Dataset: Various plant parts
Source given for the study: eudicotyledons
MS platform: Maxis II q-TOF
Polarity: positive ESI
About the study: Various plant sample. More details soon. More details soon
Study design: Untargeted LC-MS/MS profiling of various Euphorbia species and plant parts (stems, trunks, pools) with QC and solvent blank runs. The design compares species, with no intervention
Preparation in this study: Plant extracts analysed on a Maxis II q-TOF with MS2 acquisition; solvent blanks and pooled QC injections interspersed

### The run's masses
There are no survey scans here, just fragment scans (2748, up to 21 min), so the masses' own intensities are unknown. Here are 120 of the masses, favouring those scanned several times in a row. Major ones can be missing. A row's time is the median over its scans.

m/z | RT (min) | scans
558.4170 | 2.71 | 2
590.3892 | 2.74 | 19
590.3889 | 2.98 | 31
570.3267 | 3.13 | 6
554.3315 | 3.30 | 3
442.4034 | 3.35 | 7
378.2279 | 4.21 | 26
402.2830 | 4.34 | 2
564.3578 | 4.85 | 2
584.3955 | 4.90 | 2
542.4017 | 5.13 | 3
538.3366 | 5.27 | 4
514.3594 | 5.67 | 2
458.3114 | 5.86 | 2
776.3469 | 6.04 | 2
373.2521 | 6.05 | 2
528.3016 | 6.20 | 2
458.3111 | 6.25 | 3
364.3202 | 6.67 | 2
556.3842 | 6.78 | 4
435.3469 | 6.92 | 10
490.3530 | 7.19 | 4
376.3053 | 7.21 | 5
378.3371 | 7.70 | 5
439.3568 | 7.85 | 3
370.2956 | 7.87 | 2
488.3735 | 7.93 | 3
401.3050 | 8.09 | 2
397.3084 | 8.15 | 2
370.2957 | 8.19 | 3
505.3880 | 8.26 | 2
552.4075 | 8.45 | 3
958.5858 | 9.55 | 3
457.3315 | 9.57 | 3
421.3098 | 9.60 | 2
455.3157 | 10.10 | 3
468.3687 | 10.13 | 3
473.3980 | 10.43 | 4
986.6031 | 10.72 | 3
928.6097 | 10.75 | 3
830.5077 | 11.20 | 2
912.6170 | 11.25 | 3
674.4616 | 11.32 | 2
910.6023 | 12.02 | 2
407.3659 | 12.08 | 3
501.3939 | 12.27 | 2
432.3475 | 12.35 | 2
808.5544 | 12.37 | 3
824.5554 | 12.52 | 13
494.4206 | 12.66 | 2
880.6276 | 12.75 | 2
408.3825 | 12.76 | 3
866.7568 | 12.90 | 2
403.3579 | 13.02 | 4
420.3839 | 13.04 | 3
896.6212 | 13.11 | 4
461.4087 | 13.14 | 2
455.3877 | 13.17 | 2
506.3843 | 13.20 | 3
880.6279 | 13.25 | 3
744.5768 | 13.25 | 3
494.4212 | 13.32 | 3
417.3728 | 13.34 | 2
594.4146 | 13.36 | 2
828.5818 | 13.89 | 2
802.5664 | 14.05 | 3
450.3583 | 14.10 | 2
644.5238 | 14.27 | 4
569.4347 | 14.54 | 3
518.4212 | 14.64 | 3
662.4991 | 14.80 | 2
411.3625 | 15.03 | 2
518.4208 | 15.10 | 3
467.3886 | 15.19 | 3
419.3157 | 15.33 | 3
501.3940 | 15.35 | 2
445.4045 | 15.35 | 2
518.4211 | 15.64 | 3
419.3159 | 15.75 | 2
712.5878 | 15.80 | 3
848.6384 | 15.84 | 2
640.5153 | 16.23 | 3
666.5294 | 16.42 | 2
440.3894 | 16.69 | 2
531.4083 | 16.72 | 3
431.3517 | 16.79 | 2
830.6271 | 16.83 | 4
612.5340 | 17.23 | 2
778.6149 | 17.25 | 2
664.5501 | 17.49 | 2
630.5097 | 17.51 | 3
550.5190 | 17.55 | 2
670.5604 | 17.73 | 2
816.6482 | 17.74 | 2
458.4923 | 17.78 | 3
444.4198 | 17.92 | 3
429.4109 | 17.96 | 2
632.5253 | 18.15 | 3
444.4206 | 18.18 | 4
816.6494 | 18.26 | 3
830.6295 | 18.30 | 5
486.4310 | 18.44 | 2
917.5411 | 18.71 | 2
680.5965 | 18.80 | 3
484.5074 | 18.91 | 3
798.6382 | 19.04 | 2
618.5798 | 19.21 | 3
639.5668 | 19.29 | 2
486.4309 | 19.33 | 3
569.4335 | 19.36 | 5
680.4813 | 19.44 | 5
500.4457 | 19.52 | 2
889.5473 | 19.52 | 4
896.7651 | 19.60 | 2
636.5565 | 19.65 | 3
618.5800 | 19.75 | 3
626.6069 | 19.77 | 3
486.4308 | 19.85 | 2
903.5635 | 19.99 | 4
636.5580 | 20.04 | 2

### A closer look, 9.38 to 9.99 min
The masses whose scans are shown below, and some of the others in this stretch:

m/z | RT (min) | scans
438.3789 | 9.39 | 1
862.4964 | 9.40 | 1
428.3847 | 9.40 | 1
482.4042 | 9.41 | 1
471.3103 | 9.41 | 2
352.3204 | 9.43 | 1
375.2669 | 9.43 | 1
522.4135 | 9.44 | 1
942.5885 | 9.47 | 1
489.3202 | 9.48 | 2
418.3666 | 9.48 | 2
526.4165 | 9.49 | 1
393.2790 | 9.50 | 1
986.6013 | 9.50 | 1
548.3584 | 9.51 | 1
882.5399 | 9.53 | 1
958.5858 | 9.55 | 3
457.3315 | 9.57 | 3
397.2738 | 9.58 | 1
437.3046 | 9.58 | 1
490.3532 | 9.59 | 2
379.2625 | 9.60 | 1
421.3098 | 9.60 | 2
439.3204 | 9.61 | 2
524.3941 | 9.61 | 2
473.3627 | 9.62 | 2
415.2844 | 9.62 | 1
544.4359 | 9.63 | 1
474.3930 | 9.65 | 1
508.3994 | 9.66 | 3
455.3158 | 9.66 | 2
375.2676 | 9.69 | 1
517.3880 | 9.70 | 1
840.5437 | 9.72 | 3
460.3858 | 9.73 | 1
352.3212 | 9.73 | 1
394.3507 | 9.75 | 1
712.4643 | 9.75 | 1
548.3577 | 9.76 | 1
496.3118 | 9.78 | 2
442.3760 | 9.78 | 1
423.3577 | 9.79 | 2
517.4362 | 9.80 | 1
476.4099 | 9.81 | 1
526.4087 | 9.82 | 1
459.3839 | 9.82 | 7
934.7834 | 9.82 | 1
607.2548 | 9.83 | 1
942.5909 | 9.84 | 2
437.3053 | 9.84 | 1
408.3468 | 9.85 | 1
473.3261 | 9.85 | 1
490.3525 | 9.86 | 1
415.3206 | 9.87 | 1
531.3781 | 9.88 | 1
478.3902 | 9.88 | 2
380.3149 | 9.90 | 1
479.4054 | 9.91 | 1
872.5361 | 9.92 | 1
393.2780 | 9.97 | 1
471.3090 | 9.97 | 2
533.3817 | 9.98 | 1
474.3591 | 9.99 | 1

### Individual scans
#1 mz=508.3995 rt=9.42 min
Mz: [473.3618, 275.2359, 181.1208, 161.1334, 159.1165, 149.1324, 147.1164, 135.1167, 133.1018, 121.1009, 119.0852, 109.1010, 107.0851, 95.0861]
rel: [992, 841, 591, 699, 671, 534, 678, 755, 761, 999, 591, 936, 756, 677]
Composition C30H54NO5+; not identified further. Confidence 0.99.
Peaks:
  95.0861: C7H11+
  107.0851: C8H11+
  109.1010: C8H13+
  119.0852: C9H11+
  275.2359: C19H31O+
  473.3618: C30H49O4+ (loss of H2O + NH3)

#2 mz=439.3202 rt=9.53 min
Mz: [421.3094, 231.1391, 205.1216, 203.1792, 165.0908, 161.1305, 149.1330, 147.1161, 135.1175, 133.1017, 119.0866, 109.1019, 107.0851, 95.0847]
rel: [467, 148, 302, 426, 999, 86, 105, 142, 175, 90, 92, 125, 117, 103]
Ion formula probably C29H43O3+. Confidence 0.79.
Peaks:
  95.0847: C7H11+
  107.0851: C8H11+
  109.1019: C8H13+
  165.0908: C10H13O2+
  205.1216: C13H17O2+
  421.3094: C29H41O2+ (loss of H2O)

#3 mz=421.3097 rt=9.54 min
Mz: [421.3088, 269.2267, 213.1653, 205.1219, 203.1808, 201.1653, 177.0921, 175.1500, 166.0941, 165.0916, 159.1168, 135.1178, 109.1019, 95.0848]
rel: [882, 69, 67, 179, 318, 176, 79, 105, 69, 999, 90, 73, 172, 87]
Composition C29H41O2+; not identified further. May be an in-source fragment. Confidence 0.93.
Peaks:
  95.0848: C7H11+
  109.1019: C8H13+
  165.0916: C10H13O2+
  205.1219: C13H17O2+
  269.2267: C20H29+
  421.3088: C29H41O2+ (precursor)

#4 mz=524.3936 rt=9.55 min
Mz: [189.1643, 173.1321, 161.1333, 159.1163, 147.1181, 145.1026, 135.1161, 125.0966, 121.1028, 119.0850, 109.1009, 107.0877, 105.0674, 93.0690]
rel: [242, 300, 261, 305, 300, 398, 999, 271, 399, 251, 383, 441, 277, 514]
Ion formula probably C30H54NO6+. This ion alone may not settle the call. Confidence 0.58.
Peaks:
  93.0690: C7H9+
  109.1009: C8H13+
  119.0850: C9H11+
  125.0966: C8H13O+
  173.1321: C13H17+
  189.1643: C14H21+

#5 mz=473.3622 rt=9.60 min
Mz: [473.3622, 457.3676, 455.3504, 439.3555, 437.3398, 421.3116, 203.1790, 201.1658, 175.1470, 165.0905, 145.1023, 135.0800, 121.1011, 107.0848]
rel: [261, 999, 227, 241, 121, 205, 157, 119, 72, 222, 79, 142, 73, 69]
Composition C30H49O4+; not identified further.

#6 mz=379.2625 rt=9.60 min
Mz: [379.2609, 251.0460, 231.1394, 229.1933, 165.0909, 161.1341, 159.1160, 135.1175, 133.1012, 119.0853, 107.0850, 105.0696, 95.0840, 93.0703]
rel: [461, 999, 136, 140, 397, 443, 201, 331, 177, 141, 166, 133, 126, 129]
Composition C26H35O2+; not identified further. This ion alone may not settle the call.

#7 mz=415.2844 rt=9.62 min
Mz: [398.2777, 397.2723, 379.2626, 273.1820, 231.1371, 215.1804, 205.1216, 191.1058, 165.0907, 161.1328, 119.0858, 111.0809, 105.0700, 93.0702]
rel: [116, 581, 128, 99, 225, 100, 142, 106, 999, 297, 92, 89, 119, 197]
Composition C26H39O4+; not identified further. Confidence 0.99.
Peaks:
  93.0702: C7H9+
  105.0700: C8H9+
  111.0809: C7H11O+
  119.0858: C9H11+
  165.0907: C10H13O2+
  191.1058: C12H15O2+
  205.1216: C13H17O2+
  231.1371: C15H19O2+
  379.2626: C26H35O2+ (loss of 2 H2O)
  397.2723: C26H37O3+ (loss of H2O)

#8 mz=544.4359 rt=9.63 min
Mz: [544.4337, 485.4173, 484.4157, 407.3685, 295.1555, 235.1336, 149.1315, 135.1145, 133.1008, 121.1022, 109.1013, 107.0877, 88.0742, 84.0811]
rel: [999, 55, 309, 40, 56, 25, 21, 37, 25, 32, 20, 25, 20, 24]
Ion formula probably C34H58NO4+. Confidence 0.87. Class: Prenol lipids.
Possible structures for C34H54O4 [M+NH4]+ (probability):
  Betulin diacetate, C=C(C)C1CCC2(COC(C)=O)CCC3(C)C(CCC4C5(C)CCC(OC(C)=O)C(C)(C)C5CCC43C)C12: 0.24
  CC(=O)OCC12CCC(C(C)C)=C1C1CCC3C4(C)CCC(OC(C)=O)C(C)(C)C4CCC3(C)C1(C)CC2: 0.15
  C=C1CCC2(COC(C)=O)CCC3(C)C(CCC4C5(C)CCC(OC(C)=O)C(C)(C)C5CCC43C)C2C1C: 0.04
  none of these: 0.57
Peaks:
  84.0811: C5H10N+
  109.1013: C8H13+
  235.1336: C14H19O3+
  407.3685: C30H47+
  484.4157: C32H54NO2+ (loss of C2H4O2)
  544.4337: C34H58NO4+ (precursor)

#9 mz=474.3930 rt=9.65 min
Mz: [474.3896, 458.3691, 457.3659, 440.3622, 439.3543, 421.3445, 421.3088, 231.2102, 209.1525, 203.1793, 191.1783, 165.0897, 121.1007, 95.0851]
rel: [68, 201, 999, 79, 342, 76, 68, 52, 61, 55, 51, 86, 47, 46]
C30H52NO3+; most likely C30H48O3 as [M+NH4]+. No structure assigned. Confidence 0.95.
Peaks:
  95.0851: C7H11+
  231.2102: C17H27+
  421.3445: C30H45O+ (loss of 2 H2O + NH3)
  457.3659: C30H49O3+ (loss of NH3)
  474.3896: C30H52NO3+ (precursor)

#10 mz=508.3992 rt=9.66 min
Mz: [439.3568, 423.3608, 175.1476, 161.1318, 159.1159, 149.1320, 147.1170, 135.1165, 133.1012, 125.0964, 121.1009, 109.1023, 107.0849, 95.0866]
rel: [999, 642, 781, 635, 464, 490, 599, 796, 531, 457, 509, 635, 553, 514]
Level 3: related to the [M+NH4]+ ion of alisol A 24-acetate, CC(=O)OC(C(O)CC(C)C1=C2CC(O)C3C4(C)CCC(=O)C(C)(C)C4CCC3(C)C2(C)CC1)C(C)(C)O, with -C2H2O (-42.0106 Da). 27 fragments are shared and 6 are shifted. Ion C30H54NO5+, neutral C30H50O5. The link is tentative.
Peaks:
  107.0849: C8H11+
  125.0964: C8H13O+

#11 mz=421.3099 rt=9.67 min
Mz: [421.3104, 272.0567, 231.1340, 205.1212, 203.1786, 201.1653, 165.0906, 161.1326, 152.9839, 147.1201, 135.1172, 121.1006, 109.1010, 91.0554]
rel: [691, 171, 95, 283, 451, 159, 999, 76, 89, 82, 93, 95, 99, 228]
Composition C29H41O2+; not identified further. May be an in-source fragment. Confidence 0.94.
Peaks:
  109.1010: C8H13+
  165.0906: C10H13O2+
  421.3104: C29H41O2+ (precursor)

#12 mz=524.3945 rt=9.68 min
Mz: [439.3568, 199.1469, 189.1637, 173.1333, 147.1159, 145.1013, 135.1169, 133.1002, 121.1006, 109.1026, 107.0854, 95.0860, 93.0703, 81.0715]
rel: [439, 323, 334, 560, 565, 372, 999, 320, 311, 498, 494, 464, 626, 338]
Composition C30H54NO6+; not identified further. Confidence 0.97.
Peaks:
  93.0703: C7H9+
  95.0860: C7H11+
  107.0854: C8H11+
  145.1013: C11H13+
  173.1333: C13H17+
  189.1637: C14H21+

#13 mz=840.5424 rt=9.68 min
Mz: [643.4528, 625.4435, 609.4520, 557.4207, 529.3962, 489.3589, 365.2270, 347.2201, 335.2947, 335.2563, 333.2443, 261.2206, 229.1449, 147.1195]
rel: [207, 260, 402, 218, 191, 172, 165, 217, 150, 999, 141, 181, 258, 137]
No annotation.

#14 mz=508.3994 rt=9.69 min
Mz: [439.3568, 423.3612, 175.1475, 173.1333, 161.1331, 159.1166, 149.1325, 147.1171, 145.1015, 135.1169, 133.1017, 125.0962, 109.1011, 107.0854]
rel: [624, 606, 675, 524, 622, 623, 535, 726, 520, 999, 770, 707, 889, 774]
C30H54NO5+; most likely C30H50O5 as [M+NH4]+. No structure assigned. Confidence 0.97.
Peaks:
  107.0854: C8H11+
  109.1011: C8H13+
  125.0962: C8H13O+
  145.1015: C11H13+
  173.1333: C13H17+

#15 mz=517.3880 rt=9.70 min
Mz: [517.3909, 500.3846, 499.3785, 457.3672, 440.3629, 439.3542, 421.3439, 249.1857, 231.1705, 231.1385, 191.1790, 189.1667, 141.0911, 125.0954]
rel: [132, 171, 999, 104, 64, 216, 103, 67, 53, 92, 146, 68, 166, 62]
C32H53O5+; most likely C32H52O5 as [M+H]+. No structure assigned. Confidence 0.98.
Peaks:
  125.0954: C8H13O+
  141.0911: C8H13O2+
  191.1790: C14H23+
  231.1385: C15H19O2+
  249.1857: C16H25O2+
  457.3672: C30H49O3+ (loss of C2H4O2)
  499.3785: C32H51O4+ (loss of H2O)
  517.3909: C32H53O5+ (precursor)

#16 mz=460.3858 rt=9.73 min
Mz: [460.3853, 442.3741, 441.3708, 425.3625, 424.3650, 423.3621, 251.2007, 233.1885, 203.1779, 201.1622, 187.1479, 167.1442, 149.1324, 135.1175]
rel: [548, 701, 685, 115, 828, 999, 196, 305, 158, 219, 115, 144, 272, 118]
Neutral losses: H2O to 442.3741, 2 H2O to 424.3650.

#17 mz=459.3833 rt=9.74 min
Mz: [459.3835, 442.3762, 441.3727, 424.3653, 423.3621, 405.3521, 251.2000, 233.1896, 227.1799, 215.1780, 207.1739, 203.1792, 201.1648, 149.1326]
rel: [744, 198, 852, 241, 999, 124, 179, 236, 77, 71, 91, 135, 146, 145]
Composition C30H51O3+; not identified further. Confidence 1.00.
Peaks:
  207.1739: C14H23O+
  227.1799: C17H23+
  233.1896: C16H25O+
  251.2000: C16H27O2+
  405.3521: C30H45+ (loss of 3 H2O)
  423.3621: C30H47O+ (loss of 2 H2O)
  441.3727: C30H49O2+ (loss of H2O)
  459.3835: C30H51O3+ (precursor)

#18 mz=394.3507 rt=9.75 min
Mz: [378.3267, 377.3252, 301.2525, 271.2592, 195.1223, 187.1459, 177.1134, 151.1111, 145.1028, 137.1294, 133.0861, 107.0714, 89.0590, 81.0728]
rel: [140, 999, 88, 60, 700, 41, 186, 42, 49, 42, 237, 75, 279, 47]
C21H48NO5+; most likely C21H44O5 as [M+NH4]+. No structure assigned. Confidence 0.90. Class: Organooxygen compounds.
Possible structures for C21H44O5 [M+NH4]+ (probability):
  2-[2-[2-(2-tridecoxyethoxy)ethoxy]ethoxy]ethanol, CCCCCCCCCCCCCOCCOCCOCCOCCO: 0.25
  2-[2-[2-[2-(11-methyldodecoxy)ethoxy]ethoxy]ethoxy]ethanol, CC(C)CCCCCCCCCCOCCOCCOCCOCCO: 0.03
  none of these: 0.72
Peaks:
  151.1111: C10H15O+
  195.1223: C8H19O5+
  377.3252: C21H45O5+ (loss of NH3)

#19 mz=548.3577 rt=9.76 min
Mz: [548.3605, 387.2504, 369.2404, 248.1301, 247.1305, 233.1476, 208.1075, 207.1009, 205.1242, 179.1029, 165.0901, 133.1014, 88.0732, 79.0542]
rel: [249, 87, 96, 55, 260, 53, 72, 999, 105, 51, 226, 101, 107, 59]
Ion formula probably C31H50NO7+. Confidence 0.86.
Peaks:
  79.0542: C6H7+
  165.0901: C10H13O2+
  207.1009: C12H15O3+
  548.3605: C31H50NO7+ (precursor)

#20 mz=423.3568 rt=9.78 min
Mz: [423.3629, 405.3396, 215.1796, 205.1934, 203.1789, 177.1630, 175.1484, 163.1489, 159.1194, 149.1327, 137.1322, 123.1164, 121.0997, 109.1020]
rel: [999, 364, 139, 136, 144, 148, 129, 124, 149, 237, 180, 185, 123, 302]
Low-mass fragments fit 137.1322 C10H17+.

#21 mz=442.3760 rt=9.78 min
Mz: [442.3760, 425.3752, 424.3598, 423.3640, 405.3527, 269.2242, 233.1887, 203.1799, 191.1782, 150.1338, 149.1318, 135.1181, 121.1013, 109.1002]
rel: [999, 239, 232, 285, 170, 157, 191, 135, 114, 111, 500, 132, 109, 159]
Composition C30H49O2+; not identified further. The selected precursor is its M+1 isotope peak.

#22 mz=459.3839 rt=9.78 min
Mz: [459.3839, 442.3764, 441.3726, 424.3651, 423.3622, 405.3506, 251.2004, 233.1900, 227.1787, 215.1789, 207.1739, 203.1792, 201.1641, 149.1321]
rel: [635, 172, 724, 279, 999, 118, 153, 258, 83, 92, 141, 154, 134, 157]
Composition C30H51O3+; not identified further. Confidence 1.00.
Peaks:
  201.1641: C15H21+
  207.1739: C14H23O+
  215.1789: C16H23+
  227.1787: C17H23+
  233.1900: C16H25O+
  251.2004: C16H27O2+
  405.3506: C30H45+ (loss of 3 H2O)
  423.3622: C30H47O+ (loss of 2 H2O)
  441.3726: C30H49O2+ (loss of H2O)
  459.3839: C30H51O3+ (precursor)

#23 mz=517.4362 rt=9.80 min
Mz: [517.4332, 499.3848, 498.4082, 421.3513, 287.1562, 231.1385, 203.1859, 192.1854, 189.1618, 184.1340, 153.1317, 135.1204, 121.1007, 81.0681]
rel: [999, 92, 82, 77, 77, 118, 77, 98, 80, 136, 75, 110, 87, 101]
Composition C32H57N2O3+; not identified further. This ion alone may not settle the call.

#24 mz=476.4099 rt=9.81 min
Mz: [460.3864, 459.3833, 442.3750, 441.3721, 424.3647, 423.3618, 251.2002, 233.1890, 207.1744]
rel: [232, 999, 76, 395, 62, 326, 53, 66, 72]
Composition C30H54NO3+; not identified further. Confidence 1.00.
Peaks:
  207.1744: C14H23O+
  233.1890: C16H25O+
  251.2002: C16H27O2+
  423.3618: C30H47O+ (loss of 2 H2O + NH3)
  441.3721: C30H49O2+ (loss of H2O + NH3)
  459.3833: C30H51O3+ (loss of NH3)

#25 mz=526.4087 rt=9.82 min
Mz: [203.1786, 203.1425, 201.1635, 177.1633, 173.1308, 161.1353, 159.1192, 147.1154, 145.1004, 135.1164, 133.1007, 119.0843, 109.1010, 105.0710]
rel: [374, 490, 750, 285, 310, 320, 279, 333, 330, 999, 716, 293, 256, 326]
Ion formula probably C30H56NO6+. Confidence 0.81.
Peaks:
  109.1010: C8H13+
  145.1004: C11H13+
  177.1633: C13H21+
  201.1635: C15H21+
  203.1425: C14H19O+

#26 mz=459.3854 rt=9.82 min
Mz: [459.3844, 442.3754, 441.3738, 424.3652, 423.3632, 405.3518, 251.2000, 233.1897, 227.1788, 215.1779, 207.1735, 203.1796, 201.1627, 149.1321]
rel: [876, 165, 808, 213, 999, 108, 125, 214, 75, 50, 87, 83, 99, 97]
C30H51O3+; most likely C30H50O3 as [M+H]+. No structure assigned. Confidence 0.97.
Peaks:
  207.1735: C14H23O+
  227.1788: C17H23+
  233.1897: C16H25O+
  251.2000: C16H27O2+
  405.3518: C30H45+ (loss of 3 H2O)
  423.3632: C30H47O+ (loss of 2 H2O)
  441.3738: C30H49O2+ (loss of H2O)
  459.3844: C30H51O3+ (precursor)

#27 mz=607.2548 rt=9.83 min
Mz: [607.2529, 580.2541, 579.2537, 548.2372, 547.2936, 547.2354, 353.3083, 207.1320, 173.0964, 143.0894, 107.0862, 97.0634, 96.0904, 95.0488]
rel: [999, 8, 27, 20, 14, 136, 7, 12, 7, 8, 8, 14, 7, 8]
Ion formula probably C35H35N4O6+.

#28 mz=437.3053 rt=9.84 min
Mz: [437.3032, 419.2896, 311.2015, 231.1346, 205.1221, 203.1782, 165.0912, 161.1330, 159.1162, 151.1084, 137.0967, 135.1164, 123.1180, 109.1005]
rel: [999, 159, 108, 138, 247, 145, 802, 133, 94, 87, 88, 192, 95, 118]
Composition C29H41O3+; not identified further. Confidence 0.99.
Peaks:
  109.1005: C8H13+
  137.0967: C9H13O+
  165.0912: C10H13O2+
  205.1221: C13H17O2+
  311.2015: C21H27O2+
  437.3032: C29H41O3+ (precursor)

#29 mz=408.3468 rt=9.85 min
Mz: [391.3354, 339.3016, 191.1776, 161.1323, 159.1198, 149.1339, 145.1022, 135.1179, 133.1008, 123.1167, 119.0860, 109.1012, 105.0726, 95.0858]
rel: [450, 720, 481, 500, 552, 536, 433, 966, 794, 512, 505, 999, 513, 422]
Composition C25H46NO3+; not identified further.

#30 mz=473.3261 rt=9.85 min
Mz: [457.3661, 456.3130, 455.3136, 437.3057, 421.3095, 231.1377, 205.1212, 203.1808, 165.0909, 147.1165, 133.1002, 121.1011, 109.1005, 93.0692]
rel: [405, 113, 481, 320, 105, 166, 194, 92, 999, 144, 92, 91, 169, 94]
Composition C29H45O5+; not identified further. Confidence 1.00. Class: Prenol lipids.
Possible structures for C29H44O5 [M+H]+ (probability):
  COc1cc(C)c(OC)c(CC=C(C)CC(O)C=C(C)CCCC(C)C(=O)CC2OC2(C)C)c1: 0.05
  COc1cc(C)c(OC)c(CC=C(C)CC(=O)C=C(C)CCCC(C)C(=O)CCC(C)(C)O)c1: 0.04
  COc1cc(C)c(OC)c(CC=C(C)CC(O)C=C(C)CCC=C(C)C2CC(O)C(C)(C)O2)c1: 0.04
  COc1cc(C)c(OC)c(CC=C(C)CC(=O)CC2(C)CCCC2(C)C(=O)CCC(C)(C)O)c1: 0.03
  COc1cc(C)c(OC)c(CC=C(C)CC(=O)C=C(C)CCC=C(C)CCC(O)C(C)(C)O)c1: 0.03
  none of these: 0.81
Peaks:
  93.0692: C7H9+
  109.1005: C8H13+
  165.0909: C10H13O2+
  231.1377: C15H19O2+
  437.3057: C29H41O3+ (loss of 2 H2O)
  455.3136: C29H43O4+ (loss of H2O)

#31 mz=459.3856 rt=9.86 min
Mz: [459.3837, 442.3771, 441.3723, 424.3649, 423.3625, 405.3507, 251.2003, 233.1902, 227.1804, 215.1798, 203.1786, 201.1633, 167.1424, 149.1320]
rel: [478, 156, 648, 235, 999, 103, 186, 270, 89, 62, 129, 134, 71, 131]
C30H51O3+; most likely C30H50O3 as [M+H]+. No structure assigned. Confidence 0.98.
Peaks:
  167.1424: C11H19O+
  201.1633: C15H21+
  215.1798: C16H23+
  227.1804: C17H23+
  233.1902: C16H25O+
  251.2003: C16H27O2+
  405.3507: C30H45+ (loss of 3 H2O)
  423.3625: C30H47O+ (loss of 2 H2O)
  441.3723: C30H49O2+ (loss of H2O)
  459.3837: C30H51O3+ (precursor)

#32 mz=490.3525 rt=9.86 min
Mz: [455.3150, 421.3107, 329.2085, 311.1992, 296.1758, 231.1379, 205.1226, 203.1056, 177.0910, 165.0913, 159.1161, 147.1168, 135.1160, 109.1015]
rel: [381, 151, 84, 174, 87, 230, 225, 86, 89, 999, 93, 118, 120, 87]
Ion formula probably C29H48NO5+. Confidence 0.73.
Possible structures for C29H44O5 [M+NH4]+ (probability):
  COc1cc(C)c(OC)c(CC=C(C)CC(=O)CC2(C)CCCC2(C)C(=O)CCC(C)(C)O)c1: 0.06
  COc1cc(C)c(OC)c(CC=C(C)CC2(O)CC3(C)CCCC3(C)C(=O)C2CC(C)(C)O)c1: 0.04
  none of these: 0.90
Peaks:
  109.1015: C8H13+
  165.0913: C10H13O2+
  177.0910: C11H13O2+
  205.1226: C13H17O2+
  231.1379: C15H19O2+
  455.3150: C29H43O4+ (loss of H2O + NH3)

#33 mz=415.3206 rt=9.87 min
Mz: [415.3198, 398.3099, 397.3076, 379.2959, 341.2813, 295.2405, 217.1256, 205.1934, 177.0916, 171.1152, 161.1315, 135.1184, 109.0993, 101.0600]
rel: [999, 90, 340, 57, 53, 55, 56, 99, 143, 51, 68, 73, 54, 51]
Composition C27H43O3+; not identified further.

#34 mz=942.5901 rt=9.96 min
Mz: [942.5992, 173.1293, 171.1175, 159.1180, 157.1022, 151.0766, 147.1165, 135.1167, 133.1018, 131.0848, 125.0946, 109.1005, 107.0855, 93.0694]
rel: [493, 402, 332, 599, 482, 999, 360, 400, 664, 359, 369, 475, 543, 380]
Low-mass fragments fit 171.1175 C13H15+, 131.0848 C10H11+, 109.1005 C8H13+, 107.0855 C8H11+, 93.0694 C7H9+.

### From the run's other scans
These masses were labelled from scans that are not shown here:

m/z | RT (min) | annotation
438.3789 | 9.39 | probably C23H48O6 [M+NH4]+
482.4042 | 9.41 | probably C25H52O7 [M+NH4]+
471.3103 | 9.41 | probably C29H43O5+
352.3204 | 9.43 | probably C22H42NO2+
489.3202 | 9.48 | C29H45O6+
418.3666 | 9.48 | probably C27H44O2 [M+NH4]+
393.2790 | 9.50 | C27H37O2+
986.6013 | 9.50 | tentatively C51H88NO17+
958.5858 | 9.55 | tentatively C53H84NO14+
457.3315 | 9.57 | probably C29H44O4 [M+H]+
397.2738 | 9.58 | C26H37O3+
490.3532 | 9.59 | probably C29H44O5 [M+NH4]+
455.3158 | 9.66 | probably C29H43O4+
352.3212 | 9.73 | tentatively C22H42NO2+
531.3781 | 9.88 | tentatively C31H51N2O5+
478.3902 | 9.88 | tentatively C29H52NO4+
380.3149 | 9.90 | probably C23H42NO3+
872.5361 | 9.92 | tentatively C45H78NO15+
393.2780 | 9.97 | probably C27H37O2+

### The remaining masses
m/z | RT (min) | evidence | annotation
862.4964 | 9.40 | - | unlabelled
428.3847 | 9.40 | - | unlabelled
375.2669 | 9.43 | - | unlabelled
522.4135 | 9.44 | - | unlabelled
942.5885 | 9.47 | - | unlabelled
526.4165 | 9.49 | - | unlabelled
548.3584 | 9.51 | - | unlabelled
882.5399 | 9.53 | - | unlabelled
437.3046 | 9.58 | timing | probably [M+H-2H2O]+ of the molecule that gives 490.3532 (C29H44O5)
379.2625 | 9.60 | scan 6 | probably C26H35O2+
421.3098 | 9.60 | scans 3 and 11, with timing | probably [M+H-2H2O]+ of the molecule that gives 457.3315 (C29H44O4)
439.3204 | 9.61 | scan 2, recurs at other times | tentatively C29H43O3+ (perhaps background, or a peak's tail)
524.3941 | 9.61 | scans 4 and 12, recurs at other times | tentatively C30H54NO6+ (perhaps background, or a peak's tail)
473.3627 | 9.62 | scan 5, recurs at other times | probably C30H49O4+ (perhaps background, or a peak's tail)
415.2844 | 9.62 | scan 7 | C26H39O4+
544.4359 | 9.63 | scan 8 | tentatively C34H58NO4+
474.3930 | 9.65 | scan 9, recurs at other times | probably C30H48O3 [M+NH4]+ (perhaps background, or a peak's tail)
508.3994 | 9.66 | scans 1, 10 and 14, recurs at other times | probably C30H50O5 [M+NH4]+ (perhaps background, or a peak's tail)
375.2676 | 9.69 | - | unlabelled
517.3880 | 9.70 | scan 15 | probably C32H52O5 [M+H]+
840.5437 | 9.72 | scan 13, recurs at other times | unlabelled (perhaps background, or a peak's tail)
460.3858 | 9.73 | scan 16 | unlabelled
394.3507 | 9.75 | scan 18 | probably C21H44O5 [M+NH4]+
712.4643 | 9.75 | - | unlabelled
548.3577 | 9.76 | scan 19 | tentatively C31H50NO7+
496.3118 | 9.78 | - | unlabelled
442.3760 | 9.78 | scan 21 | perhaps an isotope peak of C30H49O2+
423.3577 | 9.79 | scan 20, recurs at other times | unlabelled (perhaps background, or a peak's tail)
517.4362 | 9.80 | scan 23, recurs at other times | probably C32H57N2O3+ (perhaps background, or a peak's tail)
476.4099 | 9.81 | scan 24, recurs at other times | C30H54NO3+ (perhaps background, or a peak's tail)
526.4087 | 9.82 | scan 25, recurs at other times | tentatively C30H56NO6+ (perhaps background, or a peak's tail)
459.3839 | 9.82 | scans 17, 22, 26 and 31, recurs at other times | probably C30H50O3 [M+H]+ (perhaps background, or a peak's tail)
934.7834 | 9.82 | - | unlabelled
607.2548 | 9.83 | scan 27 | tentatively C35H35N4O6+
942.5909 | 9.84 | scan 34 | unlabelled
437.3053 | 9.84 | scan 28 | C29H41O3+
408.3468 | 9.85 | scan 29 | probably C25H46NO3+
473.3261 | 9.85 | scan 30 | C29H45O5+
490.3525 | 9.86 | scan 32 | tentatively C29H48NO5+
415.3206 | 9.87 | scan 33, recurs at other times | probably C27H43O3+ (perhaps background, or a peak's tail)
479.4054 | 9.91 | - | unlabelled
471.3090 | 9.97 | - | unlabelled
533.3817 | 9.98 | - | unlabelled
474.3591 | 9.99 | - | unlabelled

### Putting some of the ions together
- At 9.57 min, 2 masses probably come from one molecule, C29H44O4: 457.3315 [M+H]+ and 421.3098 [M+H-2H2O]+.
- At 9.59 min, 2 masses probably come from one molecule, C29H44O5: 490.3532 [M+NH4]+ and 437.3046 [M+H-2H2O]+.